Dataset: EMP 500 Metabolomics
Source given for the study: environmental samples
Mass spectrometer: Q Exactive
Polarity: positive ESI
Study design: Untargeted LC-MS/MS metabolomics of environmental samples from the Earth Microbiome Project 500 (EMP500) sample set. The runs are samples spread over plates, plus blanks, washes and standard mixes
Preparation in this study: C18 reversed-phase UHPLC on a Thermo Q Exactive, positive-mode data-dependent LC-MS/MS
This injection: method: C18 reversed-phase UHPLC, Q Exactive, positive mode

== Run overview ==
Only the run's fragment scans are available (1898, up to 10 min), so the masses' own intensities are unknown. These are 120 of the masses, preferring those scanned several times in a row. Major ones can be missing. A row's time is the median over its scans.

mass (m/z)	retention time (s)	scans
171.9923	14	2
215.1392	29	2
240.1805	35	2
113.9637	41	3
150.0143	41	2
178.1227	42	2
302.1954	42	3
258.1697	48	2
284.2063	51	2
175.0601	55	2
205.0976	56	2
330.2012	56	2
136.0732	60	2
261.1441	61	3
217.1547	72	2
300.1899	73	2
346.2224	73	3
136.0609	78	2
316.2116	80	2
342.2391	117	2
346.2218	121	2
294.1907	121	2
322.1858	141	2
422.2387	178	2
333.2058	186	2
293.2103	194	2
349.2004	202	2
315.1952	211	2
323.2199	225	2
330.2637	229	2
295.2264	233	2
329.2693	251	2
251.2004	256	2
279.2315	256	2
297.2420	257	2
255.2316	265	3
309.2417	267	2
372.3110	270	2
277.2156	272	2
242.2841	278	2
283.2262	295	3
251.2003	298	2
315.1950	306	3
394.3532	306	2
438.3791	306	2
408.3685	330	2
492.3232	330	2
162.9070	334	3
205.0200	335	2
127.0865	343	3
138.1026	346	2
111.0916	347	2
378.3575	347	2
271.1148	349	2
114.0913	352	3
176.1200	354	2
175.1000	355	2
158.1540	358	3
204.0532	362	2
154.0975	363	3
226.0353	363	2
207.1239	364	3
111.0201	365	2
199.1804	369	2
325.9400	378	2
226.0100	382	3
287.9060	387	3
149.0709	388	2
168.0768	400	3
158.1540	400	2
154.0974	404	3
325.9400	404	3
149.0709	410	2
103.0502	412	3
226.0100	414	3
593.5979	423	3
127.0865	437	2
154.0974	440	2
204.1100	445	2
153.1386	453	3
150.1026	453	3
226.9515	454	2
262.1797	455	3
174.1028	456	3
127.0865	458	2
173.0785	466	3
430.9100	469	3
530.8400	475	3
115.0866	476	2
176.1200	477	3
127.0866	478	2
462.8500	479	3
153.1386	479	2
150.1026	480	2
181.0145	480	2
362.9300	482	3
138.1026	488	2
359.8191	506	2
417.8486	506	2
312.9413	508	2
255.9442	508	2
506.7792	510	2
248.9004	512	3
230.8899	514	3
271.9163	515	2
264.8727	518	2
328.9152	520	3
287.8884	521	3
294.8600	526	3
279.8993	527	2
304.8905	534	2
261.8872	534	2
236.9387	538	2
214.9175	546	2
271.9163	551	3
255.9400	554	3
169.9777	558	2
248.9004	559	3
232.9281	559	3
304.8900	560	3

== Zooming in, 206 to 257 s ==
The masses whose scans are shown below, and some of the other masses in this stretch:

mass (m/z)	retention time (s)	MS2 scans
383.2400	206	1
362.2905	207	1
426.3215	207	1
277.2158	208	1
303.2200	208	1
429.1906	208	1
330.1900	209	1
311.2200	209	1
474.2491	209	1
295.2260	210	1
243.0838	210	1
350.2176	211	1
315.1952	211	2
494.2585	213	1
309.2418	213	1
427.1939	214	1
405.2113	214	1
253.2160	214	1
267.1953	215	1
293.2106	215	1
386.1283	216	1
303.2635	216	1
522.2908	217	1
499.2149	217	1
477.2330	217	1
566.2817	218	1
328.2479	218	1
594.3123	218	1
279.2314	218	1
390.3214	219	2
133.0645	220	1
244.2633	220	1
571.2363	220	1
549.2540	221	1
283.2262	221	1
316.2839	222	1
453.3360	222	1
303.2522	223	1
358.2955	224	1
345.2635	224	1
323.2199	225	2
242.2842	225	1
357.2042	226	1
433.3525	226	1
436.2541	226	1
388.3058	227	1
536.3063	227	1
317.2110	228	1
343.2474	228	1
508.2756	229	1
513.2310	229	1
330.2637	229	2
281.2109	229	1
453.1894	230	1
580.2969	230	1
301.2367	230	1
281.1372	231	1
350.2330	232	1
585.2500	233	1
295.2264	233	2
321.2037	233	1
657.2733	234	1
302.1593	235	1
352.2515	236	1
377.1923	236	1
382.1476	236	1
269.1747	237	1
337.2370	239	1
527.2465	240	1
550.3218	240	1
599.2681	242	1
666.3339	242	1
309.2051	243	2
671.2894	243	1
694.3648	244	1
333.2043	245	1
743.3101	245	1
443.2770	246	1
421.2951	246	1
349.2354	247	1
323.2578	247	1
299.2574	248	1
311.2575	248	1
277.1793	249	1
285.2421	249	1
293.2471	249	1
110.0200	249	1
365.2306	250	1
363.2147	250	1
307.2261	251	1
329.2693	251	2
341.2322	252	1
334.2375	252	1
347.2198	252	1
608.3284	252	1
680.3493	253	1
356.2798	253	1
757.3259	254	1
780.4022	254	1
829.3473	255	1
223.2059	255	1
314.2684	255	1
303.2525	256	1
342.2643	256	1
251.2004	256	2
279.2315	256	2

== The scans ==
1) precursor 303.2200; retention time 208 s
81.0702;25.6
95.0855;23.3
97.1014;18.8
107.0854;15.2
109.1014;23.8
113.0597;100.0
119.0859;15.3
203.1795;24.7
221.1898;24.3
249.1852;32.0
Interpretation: Fragments with one fitting formula: 109.1014 C8H13+, 97.1014 C7H13+, 95.0855 C7H11+, 81.0702 C6H9+.

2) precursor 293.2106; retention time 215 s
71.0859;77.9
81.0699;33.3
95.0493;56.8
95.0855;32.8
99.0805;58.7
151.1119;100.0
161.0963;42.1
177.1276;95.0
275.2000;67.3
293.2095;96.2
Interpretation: The ion is C18H29O3+. Confidence 1.00.
Peaks:
  71.0859 C5H11+
  81.0699 C6H9+
  95.0493 C6H7O+
  95.0855 C7H11+
  99.0805 C6H11O+
  151.1119 C10H15O+
  161.0963 C11H13O+
  177.1276 C12H17O+
  275.2000 C18H27O2+
  293.2095 C18H29O3+ (precursor)

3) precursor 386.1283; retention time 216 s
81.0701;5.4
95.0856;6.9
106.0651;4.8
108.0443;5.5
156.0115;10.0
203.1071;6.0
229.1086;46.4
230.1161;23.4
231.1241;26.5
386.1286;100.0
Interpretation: Likely formula C18H19N5O3S ([M+H]+, ion C18H20N5O3S+). Confidence 0.95. Class: Benzene and substituted derivatives.
Peaks:
  81.0701 C6H9+
  95.0856 C7H11+
  106.0651 C7H8N+
  108.0443 C6H6NO+
  156.0115 C6H6NO2S+
  203.1071 C13H15O2+
  229.1086 C12H13N4O+
  230.1161 C12H14N4O+•
  231.1241 C12H15N4O+
  386.1286 C18H20N5O3S+ (precursor)
Chance of each structure for C18H19N5O3S [M+H]+:
  0.11 Nc1ccc(S(=O)(=O)Nc2nc3ccccc3nc2N2CCOCC2)cc1
  0.89 not listed

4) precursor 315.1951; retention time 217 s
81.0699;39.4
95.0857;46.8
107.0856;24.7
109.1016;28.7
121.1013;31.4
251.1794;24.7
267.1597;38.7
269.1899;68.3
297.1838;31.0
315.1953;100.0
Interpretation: The ion is C20H27O3+. Confidence 1.00.
Peaks:
  81.0699 C6H9+
  95.0857 C7H11+
  107.0856 C8H11+
  109.1016 C8H13+
  121.1013 C9H13+
  251.1794 C19H23+
  269.1899 C19H25O+
  297.1838 C20H25O2+
  315.1953 C20H27O3+ (precursor)

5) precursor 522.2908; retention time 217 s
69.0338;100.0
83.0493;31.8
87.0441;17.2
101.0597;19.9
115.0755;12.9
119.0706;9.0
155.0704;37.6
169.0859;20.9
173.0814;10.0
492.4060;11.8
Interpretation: Likely formula C24H40O11 ([M+NH4]+, ion C24H44NO11+). Confidence 0.94. Class: Carboxylic acids and derivatives.
Peaks:
  69.0338 C4H5O+
  83.0493 C5H7O+
  87.0441 C4H7O2+
  101.0597 C5H9O2+
  115.0755 C6H11O2+
  119.0706 C5H11O3+
  155.0704 C8H11O3+
  169.0859 C9H13O3+
  173.0814 C8H13O4+

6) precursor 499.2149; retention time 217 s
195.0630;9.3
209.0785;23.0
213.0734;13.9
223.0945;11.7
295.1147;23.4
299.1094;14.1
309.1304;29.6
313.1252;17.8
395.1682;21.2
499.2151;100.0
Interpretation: Likely formula C22H36O11 ([M+Na]+, ion C22H36NaO11+). Confidence 0.99.
Peaks:
  195.0630 C8H12NaO4+
  209.0785 C9H14NaO4+
  213.0734 C8H14NaO5+
  223.0945 C10H16NaO4+
  295.1147 C13H20NaO6+
  299.1094 C12H20NaO7+
  309.1304 C14H22NaO6+
  313.1252 C13H22NaO7+
  499.2151 C22H36NaO11+ (precursor)

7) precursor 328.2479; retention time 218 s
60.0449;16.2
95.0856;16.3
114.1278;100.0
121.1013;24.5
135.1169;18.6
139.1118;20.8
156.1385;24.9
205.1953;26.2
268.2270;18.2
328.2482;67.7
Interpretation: The ion is C18H34NO4+. Confidence 0.98.
Peaks:
  60.0449 C2H6NO+
  95.0856 C7H11+
  114.1278 C7H16N+
  121.1013 C9H13+
  135.1169 C10H15+
  139.1118 C9H15O+
  156.1385 C9H18NO+
  205.1953 C15H25+
  268.2270 C16H30NO2+
  328.2482 C18H34NO4+ (precursor)

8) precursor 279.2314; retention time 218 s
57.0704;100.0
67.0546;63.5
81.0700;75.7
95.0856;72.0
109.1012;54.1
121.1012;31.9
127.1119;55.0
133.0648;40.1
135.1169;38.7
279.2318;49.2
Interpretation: The ion is C18H31O2+. Confidence 1.00. Class: Fatty Acyls.
Peaks:
  57.0704 C4H9+
  67.0546 C5H7+
  81.0700 C6H9+
  95.0856 C7H11+
  109.1012 C8H13+
  121.1012 C9H13+
  127.1119 C8H15O+
  133.0648 C9H9O+
  135.1169 C10H15+
  279.2318 C18H31O2+ (precursor)

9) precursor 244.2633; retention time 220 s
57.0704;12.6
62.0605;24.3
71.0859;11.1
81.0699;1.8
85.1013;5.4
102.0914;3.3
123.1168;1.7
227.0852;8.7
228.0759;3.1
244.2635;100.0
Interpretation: Likely formula C15H33NO ([M+H]+, ion C15H34NO+). Confidence 0.94.
Peaks:
  57.0704 C4H9+
  62.0605 C2H8NO+
  71.0859 C5H11+
  81.0699 C6H9+
  85.1013 C6H13+
  102.0914 C5H12NO+
  123.1168 C9H15+
  244.2635 C15H34NO+ (precursor)
Chance of each structure for C15H33NO [M+H]+:
  0.15 2-(tridecan-2-ylamino)ethanol, CCCCCCCCCCCC(C)NCCO
  0.85 not listed

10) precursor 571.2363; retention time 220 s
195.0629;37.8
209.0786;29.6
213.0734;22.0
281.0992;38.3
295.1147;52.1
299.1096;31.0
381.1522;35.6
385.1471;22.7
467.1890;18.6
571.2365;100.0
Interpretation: Likely formula C25H40O13 ([M+Na]+, ion C25H40NaO13+). Confidence 0.99.
Peaks:
  195.0629 C8H12NaO4+
  209.0786 C9H14NaO4+
  213.0734 C8H14NaO5+
  281.0992 C12H18NaO6+
  295.1147 C13H20NaO6+
  299.1096 C12H20NaO7+
  381.1522 C17H26NaO8+
  385.1471 C16H26NaO9+
  571.2365 C25H40NaO13+ (precursor)
Chance of each structure for C25H40O13 [M+Na]+:
  0.18 COC(=O)CC(C)OC(=O)CC(C)OC(=O)CC(C)OC(=O)CC(C)OC(=O)CC(C)OC(=O)CC(C)O (in silico)
  0.04 CCC(O)C(=O)OC(CC)C(=O)OC(CC)C(=O)OC(CC)C(=O)OC(CC)C(=O)OC(CC)C(=O)OC
  0.78 not listed

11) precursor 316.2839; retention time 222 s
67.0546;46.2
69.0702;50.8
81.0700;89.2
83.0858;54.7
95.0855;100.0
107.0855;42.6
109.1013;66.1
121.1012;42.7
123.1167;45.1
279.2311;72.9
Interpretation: The ion is C18H38NO3+. Confidence 1.00.
Peaks:
  67.0546 C5H7+
  69.0702 C5H9+
  81.0700 C6H9+
  83.0858 C6H11+
  95.0855 C7H11+
  107.0855 C8H11+
  109.1013 C8H13+
  121.1012 C9H13+
  123.1167 C9H15+

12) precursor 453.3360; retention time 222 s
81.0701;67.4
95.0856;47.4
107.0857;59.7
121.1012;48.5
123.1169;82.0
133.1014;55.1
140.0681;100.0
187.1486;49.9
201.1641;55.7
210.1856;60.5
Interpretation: Tentative composition C30H45O3+. This ion alone may not settle the call. Confidence 0.58.
Peaks:
  81.0701 C6H9+
  95.0856 C7H11+
  107.0857 C8H11+
  121.1012 C9H13+
  123.1169 C9H15+
  133.1014 C10H13+
  187.1486 C14H19+
  201.1641 C15H21+

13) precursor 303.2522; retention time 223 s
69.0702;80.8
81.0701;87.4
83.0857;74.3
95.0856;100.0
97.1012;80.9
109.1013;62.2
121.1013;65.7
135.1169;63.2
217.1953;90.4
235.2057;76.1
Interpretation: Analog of Nephrosteranic acid (CCCCCCCCCCCC1OC(=O)C(C)C1C(=O)O); mass difference +4.0313, +H4. 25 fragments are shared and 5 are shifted. That gives C17H34O4 ([M+H]+). The formula is firmer than the structure.
Peaks:
  69.0702 C5H9+
  81.0701 C6H9+
  83.0857 C6H11+
  95.0856 C7H11+
  97.1012 C7H13+
  109.1013 C8H13+
  121.1013 C9H13+
  135.1169 C10H15+
  217.1953 C16H25+
  235.2057 C16H27O+

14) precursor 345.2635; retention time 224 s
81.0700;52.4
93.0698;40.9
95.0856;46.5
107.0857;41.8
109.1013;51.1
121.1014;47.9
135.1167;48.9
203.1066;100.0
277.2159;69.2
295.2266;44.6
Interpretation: Likely formula C19H36O5 ([M+H]+, ion C19H37O5+). A better scan would help confirm this. Confidence 0.92.
Peaks:
  81.0700 C6H9+
  93.0698 C7H9+
  95.0856 C7H11+
  107.0857 C8H11+
  109.1013 C8H13+
  121.1014 C9H13+
  135.1167 C10H15+
  277.2159 C18H29O2+
  295.2266 C18H31O3+

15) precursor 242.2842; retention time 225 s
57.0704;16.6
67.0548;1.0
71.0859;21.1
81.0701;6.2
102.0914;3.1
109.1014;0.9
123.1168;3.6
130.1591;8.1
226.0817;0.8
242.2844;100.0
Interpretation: The ion is C16H36N+. Confidence 1.00. Class: Organonitrogen compounds.
Peaks:
  57.0704 C4H9+
  71.0859 C5H11+
  130.1591 C8H20N+
  242.2844 C16H36N+ (precursor)

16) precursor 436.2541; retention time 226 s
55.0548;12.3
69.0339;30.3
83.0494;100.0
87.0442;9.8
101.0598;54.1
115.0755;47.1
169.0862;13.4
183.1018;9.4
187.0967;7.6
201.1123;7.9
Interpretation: Likely formula C20H34O9 ([M+NH4]+, ion C20H38NO9+). Confidence 0.99.
Peaks:
  55.0548 C4H7+
  69.0339 C4H5O+
  83.0494 C5H7O+
  87.0442 C4H7O2+
  101.0598 C5H9O2+
  115.0755 C6H11O2+
  169.0862 C9H13O3+
  183.1018 C10H15O3+
  187.0967 C9H15O4+
  201.1123 C10H17O4+

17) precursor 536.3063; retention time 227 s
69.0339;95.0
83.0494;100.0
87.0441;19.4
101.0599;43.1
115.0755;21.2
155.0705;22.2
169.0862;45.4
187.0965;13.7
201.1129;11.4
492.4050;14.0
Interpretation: Likely formula C25H42O11 ([M+NH4]+, ion C25H46NO11+). Confidence 0.97. Class: Carboxylic acids and derivatives.
Peaks:
  69.0339 C4H5O+
  83.0494 C5H7O+
  87.0441 C4H7O2+
  101.0599 C5H9O2+
  115.0755 C6H11O2+
  155.0705 C8H11O3+
  169.0862 C9H13O3+
  187.0965 C9H15O4+
  201.1129 C10H17O4+

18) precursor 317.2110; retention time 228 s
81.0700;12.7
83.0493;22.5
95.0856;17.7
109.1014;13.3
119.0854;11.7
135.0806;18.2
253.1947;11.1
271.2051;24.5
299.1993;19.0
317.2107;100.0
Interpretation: The ion is C20H29O3+. Confidence 0.99.
Peaks:
  81.0700 C6H9+
  83.0493 C5H7O+
  95.0856 C7H11+
  109.1014 C8H13+
  119.0854 C9H11+
  135.0806 C9H11O+
  253.1947 C19H25+
  271.2051 C19H27O+
  299.1993 C20H27O2+
  317.2107 C20H29O3+ (precursor)

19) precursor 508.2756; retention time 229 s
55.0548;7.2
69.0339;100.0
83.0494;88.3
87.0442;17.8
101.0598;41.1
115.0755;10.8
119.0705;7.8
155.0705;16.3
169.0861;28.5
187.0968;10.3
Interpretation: Likely formula C23H38O11 ([M+NH4]+, ion C23H42NO11+). Confidence 0.98. Class: Carboxylic acids and derivatives.
Peaks:
  55.0548 C4H7+
  69.0339 C4H5O+
  83.0494 C5H7O+
  87.0442 C4H7O2+
  101.0598 C5H9O2+
  115.0755 C6H11O2+
  119.0705 C5H11O3+
  155.0705 C8H11O3+
  169.0861 C9H13O3+
  187.0968 C9H15O4+

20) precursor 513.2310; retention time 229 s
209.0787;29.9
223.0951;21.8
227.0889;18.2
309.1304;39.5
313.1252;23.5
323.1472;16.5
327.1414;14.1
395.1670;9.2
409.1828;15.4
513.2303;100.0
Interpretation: Appears at about the same time as scan 19, and the two masses fit one molecule, C23H38O11, as [M+NH4]+ there and [M+Na]+ here. That would make the ion C23H38NaO11+.
Peaks:
  209.0787 C9H14NaO4+
  223.0951 C10H16NaO4+
  227.0889 C9H16NaO5+
  309.1304 C14H22NaO6+
  313.1252 C13H22NaO7+
  323.1472 C15H24NaO6+
  327.1414 C14H24NaO7+
  395.1670 C18H28NaO8+
  409.1828 C19H30NaO8+
  513.2303 C23H38NaO11+ (precursor)

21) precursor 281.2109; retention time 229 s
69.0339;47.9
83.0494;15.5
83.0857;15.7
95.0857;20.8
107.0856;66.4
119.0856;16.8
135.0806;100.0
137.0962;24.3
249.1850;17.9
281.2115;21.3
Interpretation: Tentative composition C17H29O3+. Confidence 0.74.
Peaks:
  69.0339 C4H5O+
  83.0494 C5H7O+
  83.0857 C6H11+
  95.0857 C7H11+
  107.0856 C8H11+
  119.0856 C9H11+
  135.0806 C9H11O+
  137.0962 C9H13O+
  249.1850 C16H25O2+
  281.2115 C17H29O3+ (precursor)
Chance of each structure for C17H28O3 [M+H]+:
  0.11 Dihydropanaxacol, CCCCCCCC(O)C(O)CC#CC#CC(O)CC
  0.89 not listed

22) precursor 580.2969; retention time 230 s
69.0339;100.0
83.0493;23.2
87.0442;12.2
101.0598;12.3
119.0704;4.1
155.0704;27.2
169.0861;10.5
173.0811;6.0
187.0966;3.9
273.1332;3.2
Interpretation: Likely formula C26H42O13 ([M+NH4]+, ion C26H46NO13+). Confidence 0.97.
Peaks:
  69.0339 C4H5O+
  83.0493 C5H7O+
  87.0442 C4H7O2+
  101.0598 C5H9O2+
  119.0704 C5H11O3+
  155.0704 C8H11O3+
  169.0861 C9H13O3+
  173.0811 C8H13O4+

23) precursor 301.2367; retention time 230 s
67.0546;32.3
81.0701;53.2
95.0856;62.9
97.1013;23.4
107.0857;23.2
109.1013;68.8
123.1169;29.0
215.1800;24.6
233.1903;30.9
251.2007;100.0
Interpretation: Likely formula C17H32O4 ([M+H]+, ion C17H33O4+). Confidence 0.99. Class: Fatty Acyls.
Peaks:
  67.0546 C5H7+
  81.0701 C6H9+
  95.0856 C7H11+
  97.1013 C7H13+
  107.0857 C8H11+
  109.1013 C8H13+
  123.1169 C9H15+
  215.1800 C16H23+
  233.1903 C16H25O+
  251.2007 C16H27O2+
Chance of each structure for C17H32O4 [M+H]+:
  0.49 methyl 16-hydroxy-9-oxohexadecanoate, COC(=O)CCCCCCCC(=O)CCCCCCCO
  0.05 methyl 16-hydroxy-8-oxohexadecanoate, COC(=O)CCCCCCC(=O)CCCCCCCCO
  0.46 not listed

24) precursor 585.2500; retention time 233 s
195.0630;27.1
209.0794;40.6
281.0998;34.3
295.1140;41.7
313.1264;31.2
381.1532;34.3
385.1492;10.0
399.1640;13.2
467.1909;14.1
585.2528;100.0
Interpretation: Appears at about the same time as scan 22, and together they fit one molecule, C26H42O13, as [M+NH4]+ there and [M+Na]+ here. So this ion is probably C26H42NaO13+.
Peaks:
  195.0630 C8H12NaO4+
  209.0794 C9H14NaO4+
  281.0998 C12H18NaO6+
  295.1140 C13H20NaO6+
  313.1264 C13H22NaO7+
  585.2528 C26H42NaO13+ (precursor)

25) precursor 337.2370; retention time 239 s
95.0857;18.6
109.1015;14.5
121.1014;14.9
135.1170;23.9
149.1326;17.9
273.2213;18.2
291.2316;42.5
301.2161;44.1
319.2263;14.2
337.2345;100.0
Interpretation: Level 3: C20H32O4 | [M+H]+ | Dihydroagathic acid or isomer | C=C1CCC2C(C)(C(=O)O)CCCC2(C)C1CCC(C)CC(=O)O. Class: Lipids and lipid-like molecules > Prenol lipids.
Peaks:
  95.0857 C7H11+
  109.1015 C8H13+
  121.1014 C9H13+
  135.1170 C10H15+
  149.1326 C11H17+
  273.2213 C19H29O+
  291.2316 C19H31O2+
  301.2161 C20H29O2+
  337.2345 C20H33O4+ (precursor)

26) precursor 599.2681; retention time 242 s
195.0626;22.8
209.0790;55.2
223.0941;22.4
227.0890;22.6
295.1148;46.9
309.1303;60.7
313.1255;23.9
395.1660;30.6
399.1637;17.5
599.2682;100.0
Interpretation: Likely formula C27H44O13 ([M+Na]+, ion C27H44NaO13+). Confidence 0.89.
Peaks:
  195.0626 C8H12NaO4+
  209.0790 C9H14NaO4+
  223.0941 C10H16NaO4+
  227.0890 C9H16NaO5+
  295.1148 C13H20NaO6+
  309.1303 C14H22NaO6+
  313.1255 C13H22NaO7+
  395.1660 C18H28NaO8+
  599.2682 C27H44NaO13+ (precursor)

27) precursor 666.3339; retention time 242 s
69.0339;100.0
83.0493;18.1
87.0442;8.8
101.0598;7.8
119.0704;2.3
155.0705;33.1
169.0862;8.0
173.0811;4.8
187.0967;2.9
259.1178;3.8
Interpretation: Likely formula C30H48O15 ([M+NH4]+, ion C30H52NO15+). Confidence 0.99. Class: Carboxylic acids and derivatives.
Peaks:
  69.0339 C4H5O+
  83.0493 C5H7O+
  87.0442 C4H7O2+
  101.0598 C5H9O2+
  155.0705 C8H11O3+
  169.0862 C9H13O3+
  173.0811 C8H13O4+

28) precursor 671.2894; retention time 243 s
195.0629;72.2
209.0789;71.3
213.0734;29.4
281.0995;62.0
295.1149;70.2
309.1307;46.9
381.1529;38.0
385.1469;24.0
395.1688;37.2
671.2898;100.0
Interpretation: Appears at about the same time as scan 27, and together they fit one molecule, C30H48O15, as [M+NH4]+ there and [M+Na]+ here. That would make the ion C30H48NaO15+.
Peaks:
  195.0629 C8H12NaO4+
  209.0789 C9H14NaO4+
  213.0734 C8H14NaO5+
  281.0995 C12H18NaO6+
  295.1149 C13H20NaO6+
  309.1307 C14H22NaO6+
  385.1469 C16H26NaO9+
  671.2898 C30H48NaO15+ (precursor)

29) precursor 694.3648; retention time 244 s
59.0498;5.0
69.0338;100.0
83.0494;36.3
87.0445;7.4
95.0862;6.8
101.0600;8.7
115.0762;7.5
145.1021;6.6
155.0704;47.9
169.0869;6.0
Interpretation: Likely formula C32H52O15 ([M+NH4]+, ion C32H56NO15+). Confidence 0.96. Class: Carboxylic acids and derivatives.
Peaks:
  59.0498 C3H7O+
  69.0338 C4H5O+
  83.0494 C5H7O+
  87.0445 C4H7O2+
  95.0862 C7H11+
  101.0600 C5H9O2+
  115.0762 C6H11O2+
  145.1021 C11H13+
  155.0704 C8H11O3+
  169.0869 C9H13O3+

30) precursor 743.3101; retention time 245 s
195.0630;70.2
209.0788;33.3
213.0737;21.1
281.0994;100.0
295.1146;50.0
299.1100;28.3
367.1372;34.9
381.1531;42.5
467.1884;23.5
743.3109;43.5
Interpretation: Likely formula C33H52O17 ([M+Na]+, ion C33H52NaO17+). Confidence 0.99. Class: Carboxylic acids and derivatives.
Peaks:
  195.0630 C8H12NaO4+
  209.0788 C9H14NaO4+
  213.0737 C8H14NaO5+
  281.0994 C12H18NaO6+
  295.1146 C13H20NaO6+
  299.1100 C12H20NaO7+
  467.1884 C21H32NaO10+
  743.3109 C33H52NaO17+ (precursor)
Chance of each structure for C33H52O17 [M+Na]+:
  0.16 COC(=O)CC(C)OC(=O)CC(C)OC(=O)CC(C)OC(=O)CC(C)OC(=O)CC(C)OC(=O)CC(C)OC(=O)CC(C)OC(=O)CC(C)O (in silico)
  0.84 not listed

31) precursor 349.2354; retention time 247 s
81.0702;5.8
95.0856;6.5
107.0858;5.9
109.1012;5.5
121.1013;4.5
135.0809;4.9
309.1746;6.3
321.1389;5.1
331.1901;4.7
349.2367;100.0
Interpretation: The ion is C19H34NaO4+. This ion alone may not settle the call. Confidence 0.97.
Peaks:
  81.0702 C6H9+
  95.0856 C7H11+
  107.0858 C8H11+
  109.1012 C8H13+
  121.1013 C9H13+
  135.0809 C9H11O+
  349.2367 C19H34NaO4+ (precursor)

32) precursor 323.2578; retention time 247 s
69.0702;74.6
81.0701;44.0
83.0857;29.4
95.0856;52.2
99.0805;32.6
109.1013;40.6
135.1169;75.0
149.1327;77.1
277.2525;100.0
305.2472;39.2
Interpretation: Likely formula C20H34O3 ([M+H]+, ion C20H35O3+). Confidence 0.87. Class: Prenol lipids.
Peaks:
  69.0702 C5H9+
  81.0701 C6H9+
  83.0857 C6H11+
  95.0856 C7H11+
  99.0805 C6H11O+
  109.1013 C8H13+
  135.1169 C10H15+
  149.1327 C11H17+
  277.2525 C19H33O+
  305.2472 C20H33O2+
Chance of each structure for C20H34O3 [M+H]+:
  0.13 Imbricatolic Acid, C=C1CCC2C(C)(C(=O)O)CCCC2(C)C1CCC(C)CCO
  0.87 not listed

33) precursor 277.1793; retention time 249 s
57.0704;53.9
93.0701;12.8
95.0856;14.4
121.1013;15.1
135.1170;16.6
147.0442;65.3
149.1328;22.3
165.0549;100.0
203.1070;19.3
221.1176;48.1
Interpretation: The ion is C17H25O3+. Confidence 1.00.
Peaks:
  57.0704 C4H9+
  93.0701 C7H9+
  95.0856 C7H11+
  121.1013 C9H13+
  135.1170 C10H15+
  147.0442 C9H7O2+
  149.1328 C11H17+
  165.0549 C9H9O3+
  203.1070 C13H15O2+
  221.1176 C13H17O3+

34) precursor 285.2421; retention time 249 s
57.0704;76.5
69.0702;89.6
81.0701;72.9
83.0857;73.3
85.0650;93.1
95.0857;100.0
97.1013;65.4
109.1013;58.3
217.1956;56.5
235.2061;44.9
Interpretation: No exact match. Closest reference: Methyl 12-hydroxyoctadecanoate, CCCCCCC(O)CCCCCCCCCCC(=O)OC ([M+H]+ 315.2894), shifted by -30.0470 (-C2H6). (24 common, 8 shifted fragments) Formula C17H32O3, [M+H]+. The scaffold is a hypothesis.
Peaks:
  57.0704 C4H9+
  69.0702 C5H9+
  81.0701 C6H9+
  83.0857 C6H11+
  85.0650 C5H9O+
  95.0857 C7H11+
  97.1013 C7H13+
  109.1013 C8H13+
  217.1956 C16H25+
  235.2061 C16H27O+

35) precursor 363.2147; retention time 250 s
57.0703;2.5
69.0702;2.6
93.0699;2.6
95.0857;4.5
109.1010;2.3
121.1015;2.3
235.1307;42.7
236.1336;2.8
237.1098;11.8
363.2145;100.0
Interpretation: Likely formula C19H32O5 ([M+Na]+, ion C19H32NaO5+). Confidence 0.94.
Peaks:
  57.0703 C4H9+
  69.0702 C5H9+
  93.0699 C7H9+
  95.0857 C7H11+
  109.1010 C8H13+
  121.1015 C9H13+
  235.1307 C12H20NaO3+
  237.1098 C11H18NaO4+
  363.2145 C19H32NaO5+ (precursor)

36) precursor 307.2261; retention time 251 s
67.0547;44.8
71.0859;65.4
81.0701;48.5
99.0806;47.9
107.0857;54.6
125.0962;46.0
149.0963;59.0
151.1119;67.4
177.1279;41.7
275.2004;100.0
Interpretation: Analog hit: FA 18:3;O | [M+H]+ | delta +12.0000 | +C. (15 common, 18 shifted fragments) Formula C19H30O3, [M+H]+. The formula is firmer than the structure.
Peaks:
  67.0547 C5H7+
  71.0859 C5H11+
  81.0701 C6H9+
  99.0806 C6H11O+
  107.0857 C8H11+
  125.0962 C8H13O+
  149.0963 C10H13O+
  151.1119 C10H15O+
  177.1279 C12H17O+

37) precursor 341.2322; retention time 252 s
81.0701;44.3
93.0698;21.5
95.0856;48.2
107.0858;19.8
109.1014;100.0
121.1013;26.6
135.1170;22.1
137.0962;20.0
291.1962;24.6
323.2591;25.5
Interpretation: Comes out with scan 35, and together they fit one molecule, C19H32O5, as [M+Na]+ there and [M+H]+ here. So this ion is probably C19H33O5+.
Peaks:
  81.0701 C6H9+
  93.0698 C7H9+
  95.0856 C7H11+
  107.0858 C8H11+
  109.1014 C8H13+
  121.1013 C9H13+
  135.1170 C10H15+
  137.0962 C9H13O+
  291.1962 C18H27O3+

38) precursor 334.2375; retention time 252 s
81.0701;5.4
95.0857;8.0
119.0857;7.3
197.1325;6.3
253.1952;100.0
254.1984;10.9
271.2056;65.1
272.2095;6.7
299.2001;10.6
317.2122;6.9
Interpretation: Likely formula C20H28O3 ([M+NH4]+, ion C20H32NO3+). Confidence 0.95.
Peaks:
  81.0701 C6H9+
  95.0857 C7H11+
  119.0857 C9H11+
  253.1952 C19H25+
  271.2056 C19H27O+
  299.2001 C20H27O2+
  317.2122 C20H29O3+

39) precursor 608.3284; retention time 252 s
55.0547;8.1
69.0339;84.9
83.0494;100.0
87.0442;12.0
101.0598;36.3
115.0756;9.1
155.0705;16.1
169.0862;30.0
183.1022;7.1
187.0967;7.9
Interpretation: Likely formula C28H46O13 ([M+NH4]+, ion C28H50NO13+). Confidence 0.98.
Peaks:
  55.0547 C4H7+
  69.0339 C4H5O+
  83.0494 C5H7O+
  87.0442 C4H7O2+
  101.0598 C5H9O2+
  115.0756 C6H11O2+
  155.0705 C8H11O3+
  169.0862 C9H13O3+
  183.1022 C10H15O3+
  187.0967 C9H15O4+

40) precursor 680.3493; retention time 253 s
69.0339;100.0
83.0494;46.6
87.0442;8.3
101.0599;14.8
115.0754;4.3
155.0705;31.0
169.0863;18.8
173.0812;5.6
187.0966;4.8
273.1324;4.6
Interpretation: Likely formula C31H50O15 ([M+NH4]+, ion C31H54NO15+). Confidence 0.98. Class: Carboxylic acids and derivatives.
Peaks:
  69.0339 C4H5O+
  83.0494 C5H7O+
  87.0442 C4H7O2+
  101.0599 C5H9O2+
  115.0754 C6H11O2+
  155.0705 C8H11O3+
  169.0863 C9H13O3+
  173.0812 C8H13O4+
  187.0966 C9H15O4+
  273.1324 C13H21O6+

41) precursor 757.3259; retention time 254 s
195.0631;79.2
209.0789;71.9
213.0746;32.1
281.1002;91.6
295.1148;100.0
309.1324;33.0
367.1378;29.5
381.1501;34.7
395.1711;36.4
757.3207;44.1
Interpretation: Likely formula C34H54O17 ([M+Na]+, ion C34H54NaO17+). Confidence 0.92. Class: Carboxylic acids and derivatives.
Peaks:
  195.0631 C8H12NaO4+
  209.0789 C9H14NaO4+
  213.0746 C8H14NaO5+
  281.1002 C12H18NaO6+
  295.1148 C13H20NaO6+
  395.1711 C20H27O8+
  757.3207 C34H54NaO17+ (precursor)

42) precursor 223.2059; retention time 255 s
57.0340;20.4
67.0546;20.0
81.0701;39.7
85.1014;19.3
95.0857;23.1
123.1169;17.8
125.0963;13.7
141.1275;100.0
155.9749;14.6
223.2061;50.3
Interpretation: The ion is C15H27O+. Confidence 1.00.
Peaks:
  57.0340 C3H5O+
  67.0546 C5H7+
  81.0701 C6H9+
  85.1014 C6H13+
  95.0857 C7H11+
  123.1169 C9H15+
  125.0963 C8H13O+
  141.1275 C9H17O+
  223.2061 C15H27O+ (precursor)

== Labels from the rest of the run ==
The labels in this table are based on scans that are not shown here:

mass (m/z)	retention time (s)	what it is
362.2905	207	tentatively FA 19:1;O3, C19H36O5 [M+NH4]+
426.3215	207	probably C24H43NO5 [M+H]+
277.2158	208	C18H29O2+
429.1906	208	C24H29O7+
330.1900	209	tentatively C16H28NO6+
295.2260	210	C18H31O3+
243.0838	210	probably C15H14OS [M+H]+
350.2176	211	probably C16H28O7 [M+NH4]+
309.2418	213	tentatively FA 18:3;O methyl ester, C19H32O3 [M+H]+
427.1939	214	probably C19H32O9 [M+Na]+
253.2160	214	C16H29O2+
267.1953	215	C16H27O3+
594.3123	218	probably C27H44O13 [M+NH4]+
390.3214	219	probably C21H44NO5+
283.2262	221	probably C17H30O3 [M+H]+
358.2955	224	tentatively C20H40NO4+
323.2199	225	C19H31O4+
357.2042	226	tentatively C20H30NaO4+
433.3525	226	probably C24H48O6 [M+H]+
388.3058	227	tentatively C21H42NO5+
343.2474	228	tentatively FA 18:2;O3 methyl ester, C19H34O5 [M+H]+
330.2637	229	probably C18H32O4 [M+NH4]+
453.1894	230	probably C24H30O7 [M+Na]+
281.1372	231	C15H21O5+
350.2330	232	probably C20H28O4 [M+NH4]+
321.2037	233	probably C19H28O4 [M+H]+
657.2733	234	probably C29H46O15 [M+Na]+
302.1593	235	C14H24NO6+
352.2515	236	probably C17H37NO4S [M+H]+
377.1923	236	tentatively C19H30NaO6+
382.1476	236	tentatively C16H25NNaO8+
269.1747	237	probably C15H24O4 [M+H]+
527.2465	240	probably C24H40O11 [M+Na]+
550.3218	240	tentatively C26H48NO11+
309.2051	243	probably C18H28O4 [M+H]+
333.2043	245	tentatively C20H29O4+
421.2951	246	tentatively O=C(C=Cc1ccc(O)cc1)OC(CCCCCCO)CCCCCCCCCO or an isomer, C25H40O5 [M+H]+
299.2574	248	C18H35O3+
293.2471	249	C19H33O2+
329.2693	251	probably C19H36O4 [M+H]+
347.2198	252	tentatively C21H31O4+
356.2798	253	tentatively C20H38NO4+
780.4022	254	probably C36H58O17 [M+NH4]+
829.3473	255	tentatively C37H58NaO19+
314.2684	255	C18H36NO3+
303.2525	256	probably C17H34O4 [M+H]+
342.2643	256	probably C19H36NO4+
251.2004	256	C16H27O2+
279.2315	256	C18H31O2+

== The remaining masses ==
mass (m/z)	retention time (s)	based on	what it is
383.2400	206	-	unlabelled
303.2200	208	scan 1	unlabelled
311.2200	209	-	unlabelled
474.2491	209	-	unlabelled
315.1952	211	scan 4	C20H27O3+
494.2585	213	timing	probably [M+NH4]+ of the molecule that gives 499.2149 (C22H36O11)
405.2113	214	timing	probably [M+H]+ of the molecule that gives 427.1939 (C19H32O9)
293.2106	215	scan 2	C18H29O3+
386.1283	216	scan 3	probably C18H19N5O3S [M+H]+
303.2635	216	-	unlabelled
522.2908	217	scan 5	probably C24H40O11 [M+NH4]+
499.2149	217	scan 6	probably C22H36O11 [M+Na]+
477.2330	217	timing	probably [M+H]+ of the molecule that gives 499.2149 (C22H36O11)
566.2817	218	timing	probably [M+NH4]+ of the molecule that gives 571.2363 (C25H40O13)
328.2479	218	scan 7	C18H34NO4+
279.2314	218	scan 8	C18H31O2+
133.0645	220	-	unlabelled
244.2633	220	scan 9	probably C15H33NO [M+H]+
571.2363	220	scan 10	probably C25H40O13 [M+Na]+
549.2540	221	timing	probably [M+H]+ of the molecule that gives 571.2363 (C25H40O13)
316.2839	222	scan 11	C18H38NO3+
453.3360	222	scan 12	tentatively C30H45O3+
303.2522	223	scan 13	probably C17H34O4 [M+H]+
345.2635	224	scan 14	probably C19H36O5 [M+H]+
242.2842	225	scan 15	C16H36N+
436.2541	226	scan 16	probably C20H34O9 [M+NH4]+
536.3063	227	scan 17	probably C25H42O11 [M+NH4]+
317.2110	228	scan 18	C20H29O3+
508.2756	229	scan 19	probably C23H38O11 [M+NH4]+
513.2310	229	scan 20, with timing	probably [M+Na]+ of the molecule that gives 508.2756 (C23H38O11)
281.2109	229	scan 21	tentatively C17H29O3+
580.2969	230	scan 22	probably C26H42O13 [M+NH4]+
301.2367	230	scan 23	probably C17H32O4 [M+H]+
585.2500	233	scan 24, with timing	probably [M+Na]+ of the molecule that gives 580.2969 (C26H42O13)
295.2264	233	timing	probably [M+H-H2O]+ of the molecule that gives 330.2637 (C18H32O4)
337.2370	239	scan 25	tentatively Dihydroagathic acid or an isomer, C20H32O4 [M+H]+
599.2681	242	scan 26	probably C27H44O13 [M+Na]+
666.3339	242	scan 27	probably C30H48O15 [M+NH4]+
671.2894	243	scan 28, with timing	probably [M+Na]+ of the molecule that gives 666.3339 (C30H48O15)
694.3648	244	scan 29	probably C32H52O15 [M+NH4]+
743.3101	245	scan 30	probably C33H52O17 [M+Na]+
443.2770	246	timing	probably [M+Na]+ of the molecule that gives 421.2951 (tentatively O=C(C=Cc1ccc(O)cc1)OC(CCCCCCO)CCCCCCCCCO or an isomer)
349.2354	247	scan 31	probably C19H34NaO4+
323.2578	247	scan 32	probably C20H34O3 [M+H]+
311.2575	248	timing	probably [M+H-H2O]+ of the molecule that gives 329.2693 (C19H36O4)
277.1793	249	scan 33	C17H25O3+
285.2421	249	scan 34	probably C17H32O3 [M+H]+
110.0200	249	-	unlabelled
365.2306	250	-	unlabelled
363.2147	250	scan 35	probably C19H32O5 [M+Na]+
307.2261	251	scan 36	probably C19H30O3 [M+H]+
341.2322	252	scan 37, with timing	probably [M+H]+ of the molecule that gives 363.2147 (C19H32O5)
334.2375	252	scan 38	probably C20H28O3 [M+NH4]+
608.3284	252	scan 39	probably C28H46O13 [M+NH4]+
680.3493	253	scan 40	probably C31H50O15 [M+NH4]+
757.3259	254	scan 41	probably C34H54O17 [M+Na]+
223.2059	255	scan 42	C15H27O+

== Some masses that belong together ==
- At 214 s, 2 masses probably come from one molecule, C19H32O9: 427.1939 [M+Na]+ and 405.2113 [M+H]+.
- At 217 s, 3 masses probably come from one molecule, C22H36O11: 499.2149 [M+Na]+, 477.2330 [M+H]+ and 494.2585 [M+NH4]+.
- At 220 s, 3 masses probably come from one molecule, C25H40O13: 571.2363 [M+Na]+, 549.2540 [M+H]+ and 566.2817 [M+NH4]+.
- At 229 s, 2 masses probably come from one molecule, C23H38O11: 508.2756 [M+NH4]+ and 513.2310 [M+Na]+.
- At 229 s, 2 masses probably come from one molecule, C18H32O4: 330.2637 [M+NH4]+ and 295.2264 [M+H-H2O]+.
- At 230 s, 2 masses probably come from one molecule, C26H42O13: 580.2969 [M+NH4]+ and 585.2500 [M+Na]+.
- At 242 s, 2 masses probably come from one molecule, C30H48O15: 666.3339 [M+NH4]+ and 671.2894 [M+Na]+.
- At 246 s, 2 masses probably come from one molecule, tentatively O=C(C=Cc1ccc(O)cc1)OC(CCCCCCO)CCCCCCCCCO or an isomer (C25H40O5): 421.2951 [M+H]+ and 443.2770 [M+Na]+.
- At 250 s, 2 masses probably come from one molecule, C19H32O5: 363.2147 [M+Na]+ and 341.2322 [M+H]+.
- At 251 s, 2 masses probably come from one molecule, C19H36O4: 329.2693 [M+H]+ and 311.2575 [M+H-H2O]+.